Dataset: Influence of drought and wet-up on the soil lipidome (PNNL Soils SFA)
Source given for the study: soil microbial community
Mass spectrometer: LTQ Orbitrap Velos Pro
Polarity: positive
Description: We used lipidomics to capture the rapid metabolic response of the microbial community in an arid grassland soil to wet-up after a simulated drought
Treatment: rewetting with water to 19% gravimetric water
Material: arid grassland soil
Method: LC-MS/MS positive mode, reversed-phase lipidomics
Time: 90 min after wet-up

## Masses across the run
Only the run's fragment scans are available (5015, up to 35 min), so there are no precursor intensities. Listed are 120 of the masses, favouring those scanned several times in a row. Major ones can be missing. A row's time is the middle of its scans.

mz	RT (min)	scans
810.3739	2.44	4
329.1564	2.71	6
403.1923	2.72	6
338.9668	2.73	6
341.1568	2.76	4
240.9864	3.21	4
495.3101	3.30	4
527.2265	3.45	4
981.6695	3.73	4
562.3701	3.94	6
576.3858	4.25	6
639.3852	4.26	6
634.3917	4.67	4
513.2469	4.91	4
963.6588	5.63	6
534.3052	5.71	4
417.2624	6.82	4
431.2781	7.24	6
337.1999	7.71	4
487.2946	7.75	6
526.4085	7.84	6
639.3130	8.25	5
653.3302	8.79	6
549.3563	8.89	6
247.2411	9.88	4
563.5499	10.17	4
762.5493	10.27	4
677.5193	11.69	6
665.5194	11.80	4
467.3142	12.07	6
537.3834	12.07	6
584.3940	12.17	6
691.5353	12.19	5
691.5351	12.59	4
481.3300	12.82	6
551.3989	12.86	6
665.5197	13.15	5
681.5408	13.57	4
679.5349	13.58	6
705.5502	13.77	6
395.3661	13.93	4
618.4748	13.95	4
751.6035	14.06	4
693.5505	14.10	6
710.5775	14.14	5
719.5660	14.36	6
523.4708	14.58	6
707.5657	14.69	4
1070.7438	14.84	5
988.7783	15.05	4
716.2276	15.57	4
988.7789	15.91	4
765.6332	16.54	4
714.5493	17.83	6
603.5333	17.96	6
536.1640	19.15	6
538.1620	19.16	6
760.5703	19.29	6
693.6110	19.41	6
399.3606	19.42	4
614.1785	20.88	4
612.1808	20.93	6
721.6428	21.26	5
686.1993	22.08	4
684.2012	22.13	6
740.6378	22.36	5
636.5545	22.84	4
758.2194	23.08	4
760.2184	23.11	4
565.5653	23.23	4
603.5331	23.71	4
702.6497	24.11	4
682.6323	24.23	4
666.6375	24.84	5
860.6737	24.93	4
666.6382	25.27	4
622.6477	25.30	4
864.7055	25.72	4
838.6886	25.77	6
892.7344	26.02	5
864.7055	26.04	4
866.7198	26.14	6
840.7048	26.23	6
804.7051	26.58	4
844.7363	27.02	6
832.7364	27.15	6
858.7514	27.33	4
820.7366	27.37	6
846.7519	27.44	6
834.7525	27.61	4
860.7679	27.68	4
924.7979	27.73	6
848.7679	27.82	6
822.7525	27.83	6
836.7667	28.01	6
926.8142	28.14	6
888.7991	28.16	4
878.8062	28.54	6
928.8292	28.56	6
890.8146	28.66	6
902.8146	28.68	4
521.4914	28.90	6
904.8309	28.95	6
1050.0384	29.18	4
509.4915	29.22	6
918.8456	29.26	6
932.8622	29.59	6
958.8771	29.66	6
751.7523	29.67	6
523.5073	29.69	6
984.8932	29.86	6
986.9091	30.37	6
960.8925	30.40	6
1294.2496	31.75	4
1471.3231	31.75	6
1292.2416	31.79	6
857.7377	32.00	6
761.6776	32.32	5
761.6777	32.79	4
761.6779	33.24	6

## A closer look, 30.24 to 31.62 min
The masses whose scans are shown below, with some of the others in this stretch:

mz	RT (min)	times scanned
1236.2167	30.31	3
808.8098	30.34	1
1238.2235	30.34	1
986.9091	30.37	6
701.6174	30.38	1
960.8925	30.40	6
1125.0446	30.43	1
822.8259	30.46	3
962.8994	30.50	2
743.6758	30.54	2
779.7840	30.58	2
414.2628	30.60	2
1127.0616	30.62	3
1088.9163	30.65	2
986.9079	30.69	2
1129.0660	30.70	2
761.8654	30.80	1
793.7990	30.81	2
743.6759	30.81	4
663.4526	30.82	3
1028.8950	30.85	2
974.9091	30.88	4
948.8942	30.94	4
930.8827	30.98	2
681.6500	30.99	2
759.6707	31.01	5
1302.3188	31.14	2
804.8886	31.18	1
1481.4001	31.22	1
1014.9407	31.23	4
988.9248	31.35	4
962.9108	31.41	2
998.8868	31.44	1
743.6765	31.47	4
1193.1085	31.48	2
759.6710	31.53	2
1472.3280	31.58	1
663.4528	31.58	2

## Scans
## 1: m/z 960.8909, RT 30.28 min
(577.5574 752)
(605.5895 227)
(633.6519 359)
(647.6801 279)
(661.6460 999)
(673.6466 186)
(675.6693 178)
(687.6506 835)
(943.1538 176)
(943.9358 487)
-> Tentative composition C61H118NO6+.

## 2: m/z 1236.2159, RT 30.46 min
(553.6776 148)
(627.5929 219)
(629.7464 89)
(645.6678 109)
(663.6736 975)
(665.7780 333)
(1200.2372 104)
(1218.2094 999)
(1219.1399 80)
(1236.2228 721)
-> Losses from the precursor: H2O to 1218.2094, HCl to 1200.2372.

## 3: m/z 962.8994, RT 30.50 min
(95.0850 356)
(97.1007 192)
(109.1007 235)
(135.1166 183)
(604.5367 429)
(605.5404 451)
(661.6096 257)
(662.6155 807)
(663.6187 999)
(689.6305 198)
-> Tentative composition C61H118NO6+. What was isolated is the M+2 isotope of that ion.

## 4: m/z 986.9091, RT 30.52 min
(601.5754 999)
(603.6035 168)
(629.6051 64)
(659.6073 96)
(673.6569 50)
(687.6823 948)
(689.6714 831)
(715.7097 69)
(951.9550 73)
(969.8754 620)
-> The ion is C63H120NO6+. A better scan would help confirm this.

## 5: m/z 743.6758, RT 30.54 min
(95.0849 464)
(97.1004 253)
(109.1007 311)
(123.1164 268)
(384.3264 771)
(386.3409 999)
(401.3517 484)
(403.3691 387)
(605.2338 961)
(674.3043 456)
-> Low-mass fragments fit 123.1164 C9H15+, 109.1007 C8H13+, 97.1004 C7H13+, 95.0849 C7H11+.

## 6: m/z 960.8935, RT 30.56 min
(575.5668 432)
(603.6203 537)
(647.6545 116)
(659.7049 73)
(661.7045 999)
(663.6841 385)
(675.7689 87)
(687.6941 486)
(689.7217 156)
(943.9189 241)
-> Tentative composition C61H118NO6+.

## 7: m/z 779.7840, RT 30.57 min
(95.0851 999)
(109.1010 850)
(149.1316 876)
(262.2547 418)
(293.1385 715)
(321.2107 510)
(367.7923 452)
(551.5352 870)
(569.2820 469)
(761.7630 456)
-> Tentative composition C51H103O4+. A better scan would help confirm this.

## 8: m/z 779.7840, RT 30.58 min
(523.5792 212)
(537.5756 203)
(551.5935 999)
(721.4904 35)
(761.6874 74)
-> Tentative composition C51H103O4+. A better scan would help confirm this.

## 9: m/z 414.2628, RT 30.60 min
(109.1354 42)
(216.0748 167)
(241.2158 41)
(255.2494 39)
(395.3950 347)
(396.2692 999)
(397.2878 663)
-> The ion is C25H36NO4+. A better scan would help confirm this. Much of the strong signal is not assigned to this ion.

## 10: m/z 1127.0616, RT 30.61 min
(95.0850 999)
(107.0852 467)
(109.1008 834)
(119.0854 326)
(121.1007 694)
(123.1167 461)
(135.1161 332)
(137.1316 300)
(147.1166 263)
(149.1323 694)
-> Tentative composition C80H136NO+.
Assigned peaks:
  m/z 95.0850 C7H11+
  m/z 107.0852 C8H11+
  m/z 109.1008 C8H13+
  m/z 119.0854 C9H11+
  m/z 121.1007 C9H13+
  m/z 123.1167 C9H15+
  m/z 135.1161 C10H15+
  m/z 137.1316 C10H17+
  m/z 147.1166 C11H15+
  m/z 149.1323 C11H17+
Structure candidates for C80H132O [M+NH4]+, most likely first:
  Dolichol-16, CC(C)=CCCC(C)=CCCC(C)=CCCC(C)=CCCC(C)=CCCC(C)=CCCC(C)=CCCC(C)=CCCC(C)=CCCC(C)=CCCC(C)=CCCC(C)=CCCC(C)=CCCC(C)=CCCC(C)=CCCC(C)CCO 29%
  other 71%

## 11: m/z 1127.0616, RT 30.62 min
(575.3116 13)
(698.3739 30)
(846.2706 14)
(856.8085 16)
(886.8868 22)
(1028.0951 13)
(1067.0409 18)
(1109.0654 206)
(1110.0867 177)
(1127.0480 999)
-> Tentative composition C73H140NO6+. A better scan would help confirm this.

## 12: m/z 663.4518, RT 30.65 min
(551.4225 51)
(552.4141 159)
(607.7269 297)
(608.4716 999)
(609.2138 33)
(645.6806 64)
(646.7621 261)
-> The ion is C42H64O4P+. A better scan would help confirm this. Much of the strong signal is not assigned to this ion.

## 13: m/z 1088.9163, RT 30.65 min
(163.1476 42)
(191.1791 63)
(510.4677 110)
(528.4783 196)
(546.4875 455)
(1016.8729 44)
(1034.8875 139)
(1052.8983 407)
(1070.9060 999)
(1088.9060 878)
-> Losses from the precursor: H2O to 1070.9060, 2 H2O to 1052.8983, 3 H2O to 1034.8875.

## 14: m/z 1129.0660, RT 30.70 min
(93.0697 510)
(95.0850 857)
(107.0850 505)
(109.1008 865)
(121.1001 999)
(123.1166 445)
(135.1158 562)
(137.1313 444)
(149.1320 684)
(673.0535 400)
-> Tentative composition C73H140NO6+. What was isolated is the M+2 isotope of that ion.

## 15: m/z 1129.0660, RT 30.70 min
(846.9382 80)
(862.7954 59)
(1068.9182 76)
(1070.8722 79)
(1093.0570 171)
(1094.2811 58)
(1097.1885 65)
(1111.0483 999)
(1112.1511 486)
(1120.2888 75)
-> Tentative composition C73H140NO6+.

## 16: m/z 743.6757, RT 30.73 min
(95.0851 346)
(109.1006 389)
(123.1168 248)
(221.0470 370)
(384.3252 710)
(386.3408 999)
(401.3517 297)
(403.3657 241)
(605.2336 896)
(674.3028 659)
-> Low-mass fragments fit 123.1168 C9H15+, 109.1006 C8H13+, 95.0851 C7H11+.

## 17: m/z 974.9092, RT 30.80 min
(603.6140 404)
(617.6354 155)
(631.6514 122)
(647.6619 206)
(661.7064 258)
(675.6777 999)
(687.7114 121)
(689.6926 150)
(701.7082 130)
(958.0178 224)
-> Tentative composition C62H120NO6+.

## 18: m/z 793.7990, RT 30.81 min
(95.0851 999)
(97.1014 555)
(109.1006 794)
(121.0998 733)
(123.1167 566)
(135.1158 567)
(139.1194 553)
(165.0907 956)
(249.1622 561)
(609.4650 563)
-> Tentative composition C52H105O4+. A better scan would help confirm this.

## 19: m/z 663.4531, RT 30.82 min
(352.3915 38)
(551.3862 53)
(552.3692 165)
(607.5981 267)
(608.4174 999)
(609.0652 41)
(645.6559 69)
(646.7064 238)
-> Tentative composition C42H64O4P+. A better scan would help confirm this.

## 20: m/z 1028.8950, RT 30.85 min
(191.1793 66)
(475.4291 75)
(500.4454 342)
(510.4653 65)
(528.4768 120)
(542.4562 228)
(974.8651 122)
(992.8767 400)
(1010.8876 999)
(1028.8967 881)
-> Losses from the precursor: H2O to 1010.8876, 2 H2O to 992.8767, 3 H2O to 974.8651.

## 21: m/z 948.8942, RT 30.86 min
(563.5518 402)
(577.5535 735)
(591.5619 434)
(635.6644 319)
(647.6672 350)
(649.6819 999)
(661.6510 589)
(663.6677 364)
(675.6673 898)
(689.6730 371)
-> The ion is C60H118NO6+.

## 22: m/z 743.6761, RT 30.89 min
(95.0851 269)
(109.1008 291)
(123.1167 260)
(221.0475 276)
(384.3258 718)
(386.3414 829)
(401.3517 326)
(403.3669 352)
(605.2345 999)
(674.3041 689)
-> Tentative composition C49H88N2NaO+. A better scan would help confirm this.
Assigned peaks:
  m/z 95.0851 C7H11+
  m/z 109.1008 C8H13+
  m/z 123.1167 C9H15+
  m/z 384.3258 C26H42NO+
  m/z 386.3414 C26H44NO+
  m/z 401.3517 C26H45N2O+
  m/z 403.3669 C26H47N2O+

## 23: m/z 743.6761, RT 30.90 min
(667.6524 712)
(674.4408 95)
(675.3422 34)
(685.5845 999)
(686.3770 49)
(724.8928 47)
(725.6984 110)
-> Tentative composition C49H88N2NaO+. A better scan would help confirm this.

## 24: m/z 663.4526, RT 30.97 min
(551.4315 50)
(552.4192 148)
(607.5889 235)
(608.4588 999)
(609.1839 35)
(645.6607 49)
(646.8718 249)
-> The ion is C42H64O4P+. A better scan would help confirm this. Much of the strong signal is not assigned to this ion.

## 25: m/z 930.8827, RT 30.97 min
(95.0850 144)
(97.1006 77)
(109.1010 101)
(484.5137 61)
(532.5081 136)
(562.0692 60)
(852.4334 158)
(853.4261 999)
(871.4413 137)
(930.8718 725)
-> Tentative composition C60H116NO5+. A better scan would help confirm this.

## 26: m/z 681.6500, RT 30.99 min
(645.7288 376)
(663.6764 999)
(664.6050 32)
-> Likely inorganic or metal-containing ion.

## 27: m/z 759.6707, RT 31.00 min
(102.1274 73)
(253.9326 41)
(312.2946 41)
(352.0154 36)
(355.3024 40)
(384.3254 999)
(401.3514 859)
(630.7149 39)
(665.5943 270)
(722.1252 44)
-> Low-mass fragments fit 102.1274 C6H16N+. Tentative formulas, best first: C44H92N2O5P+, score 0.24.

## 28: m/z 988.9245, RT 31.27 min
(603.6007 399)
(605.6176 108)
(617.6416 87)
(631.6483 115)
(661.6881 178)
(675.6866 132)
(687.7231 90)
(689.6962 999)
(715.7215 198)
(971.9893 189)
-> Tentative composition C63H122NO6+.

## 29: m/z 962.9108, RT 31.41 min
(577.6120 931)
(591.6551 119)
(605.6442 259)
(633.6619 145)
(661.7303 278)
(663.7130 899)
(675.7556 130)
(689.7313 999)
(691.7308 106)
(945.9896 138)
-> Tentative composition C61H120NO6+. A better scan would help confirm this.

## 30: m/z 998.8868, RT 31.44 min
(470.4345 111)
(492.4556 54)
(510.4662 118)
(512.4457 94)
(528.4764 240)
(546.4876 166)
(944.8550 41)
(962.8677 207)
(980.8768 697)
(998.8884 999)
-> Losses from the precursor: H2O to 980.8768, 2 H2O to 962.8677.

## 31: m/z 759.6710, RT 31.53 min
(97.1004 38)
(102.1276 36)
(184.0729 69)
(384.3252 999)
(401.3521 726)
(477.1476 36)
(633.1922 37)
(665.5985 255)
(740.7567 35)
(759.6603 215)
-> Tentative formulas, best first: C44H92N2O5P+, score 0.23.

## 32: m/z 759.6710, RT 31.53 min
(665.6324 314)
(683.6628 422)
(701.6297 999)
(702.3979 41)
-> Tentative formulas, best first: C44H92N2O5P+, score 0.12.

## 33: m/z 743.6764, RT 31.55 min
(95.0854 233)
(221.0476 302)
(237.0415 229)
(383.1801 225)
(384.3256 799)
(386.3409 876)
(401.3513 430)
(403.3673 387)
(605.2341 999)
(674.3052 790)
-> Low-mass fragments fit 95.0854 C7H11+.

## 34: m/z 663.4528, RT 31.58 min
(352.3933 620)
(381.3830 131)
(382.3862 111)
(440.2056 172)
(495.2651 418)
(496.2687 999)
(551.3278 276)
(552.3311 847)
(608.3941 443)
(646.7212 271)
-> The ion is C42H64O4P+.

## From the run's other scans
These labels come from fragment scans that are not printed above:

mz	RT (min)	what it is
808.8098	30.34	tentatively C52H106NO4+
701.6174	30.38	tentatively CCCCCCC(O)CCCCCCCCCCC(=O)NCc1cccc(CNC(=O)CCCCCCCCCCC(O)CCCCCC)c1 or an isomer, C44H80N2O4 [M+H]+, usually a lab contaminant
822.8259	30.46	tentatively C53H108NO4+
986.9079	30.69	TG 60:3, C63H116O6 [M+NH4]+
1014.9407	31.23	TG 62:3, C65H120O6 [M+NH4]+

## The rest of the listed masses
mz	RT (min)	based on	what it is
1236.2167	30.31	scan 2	unknown
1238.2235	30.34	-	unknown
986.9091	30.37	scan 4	probably C63H120NO6+
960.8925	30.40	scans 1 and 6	tentatively C61H118NO6+
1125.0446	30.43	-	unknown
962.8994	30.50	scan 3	perhaps an isotope peak of C61H118NO6+
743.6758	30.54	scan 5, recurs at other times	unknown (perhaps background, or a peak's tail)
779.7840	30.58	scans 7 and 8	tentatively C51H103O4+
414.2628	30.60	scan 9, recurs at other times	probably C25H36NO4+ (the spectrum may be mixed) (perhaps background, or a peak's tail)
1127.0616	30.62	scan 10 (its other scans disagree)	tentatively C80H136NO+
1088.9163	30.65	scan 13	unknown
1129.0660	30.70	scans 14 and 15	perhaps an isotope peak of C73H140NO6+
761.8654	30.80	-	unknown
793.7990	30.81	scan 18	tentatively C52H105O4+
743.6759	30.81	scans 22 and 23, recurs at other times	tentatively C49H88N2NaO+ (perhaps background, or a peak's tail)
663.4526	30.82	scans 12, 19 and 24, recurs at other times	probably C42H64O4P+ (the spectrum may be mixed) (perhaps background, or a peak's tail)
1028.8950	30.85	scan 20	unknown
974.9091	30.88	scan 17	tentatively C62H120NO6+
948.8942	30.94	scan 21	probably C60H118NO6+
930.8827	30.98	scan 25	tentatively C60H116NO5+
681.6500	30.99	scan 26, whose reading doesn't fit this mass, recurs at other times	unknown (perhaps background, or a peak's tail)
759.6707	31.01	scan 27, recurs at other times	unknown (perhaps background, or a peak's tail)
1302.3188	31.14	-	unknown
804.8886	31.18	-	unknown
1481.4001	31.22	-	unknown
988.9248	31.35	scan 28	tentatively C63H122NO6+
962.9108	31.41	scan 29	tentatively C61H120NO6+
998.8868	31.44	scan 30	unknown
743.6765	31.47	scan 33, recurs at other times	unknown (perhaps background, or a peak's tail)
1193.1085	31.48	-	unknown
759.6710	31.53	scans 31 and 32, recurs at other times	unknown (perhaps background, or a peak's tail)
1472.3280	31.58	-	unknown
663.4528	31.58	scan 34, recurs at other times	probably C42H64O4P+ (perhaps background, or a peak's tail)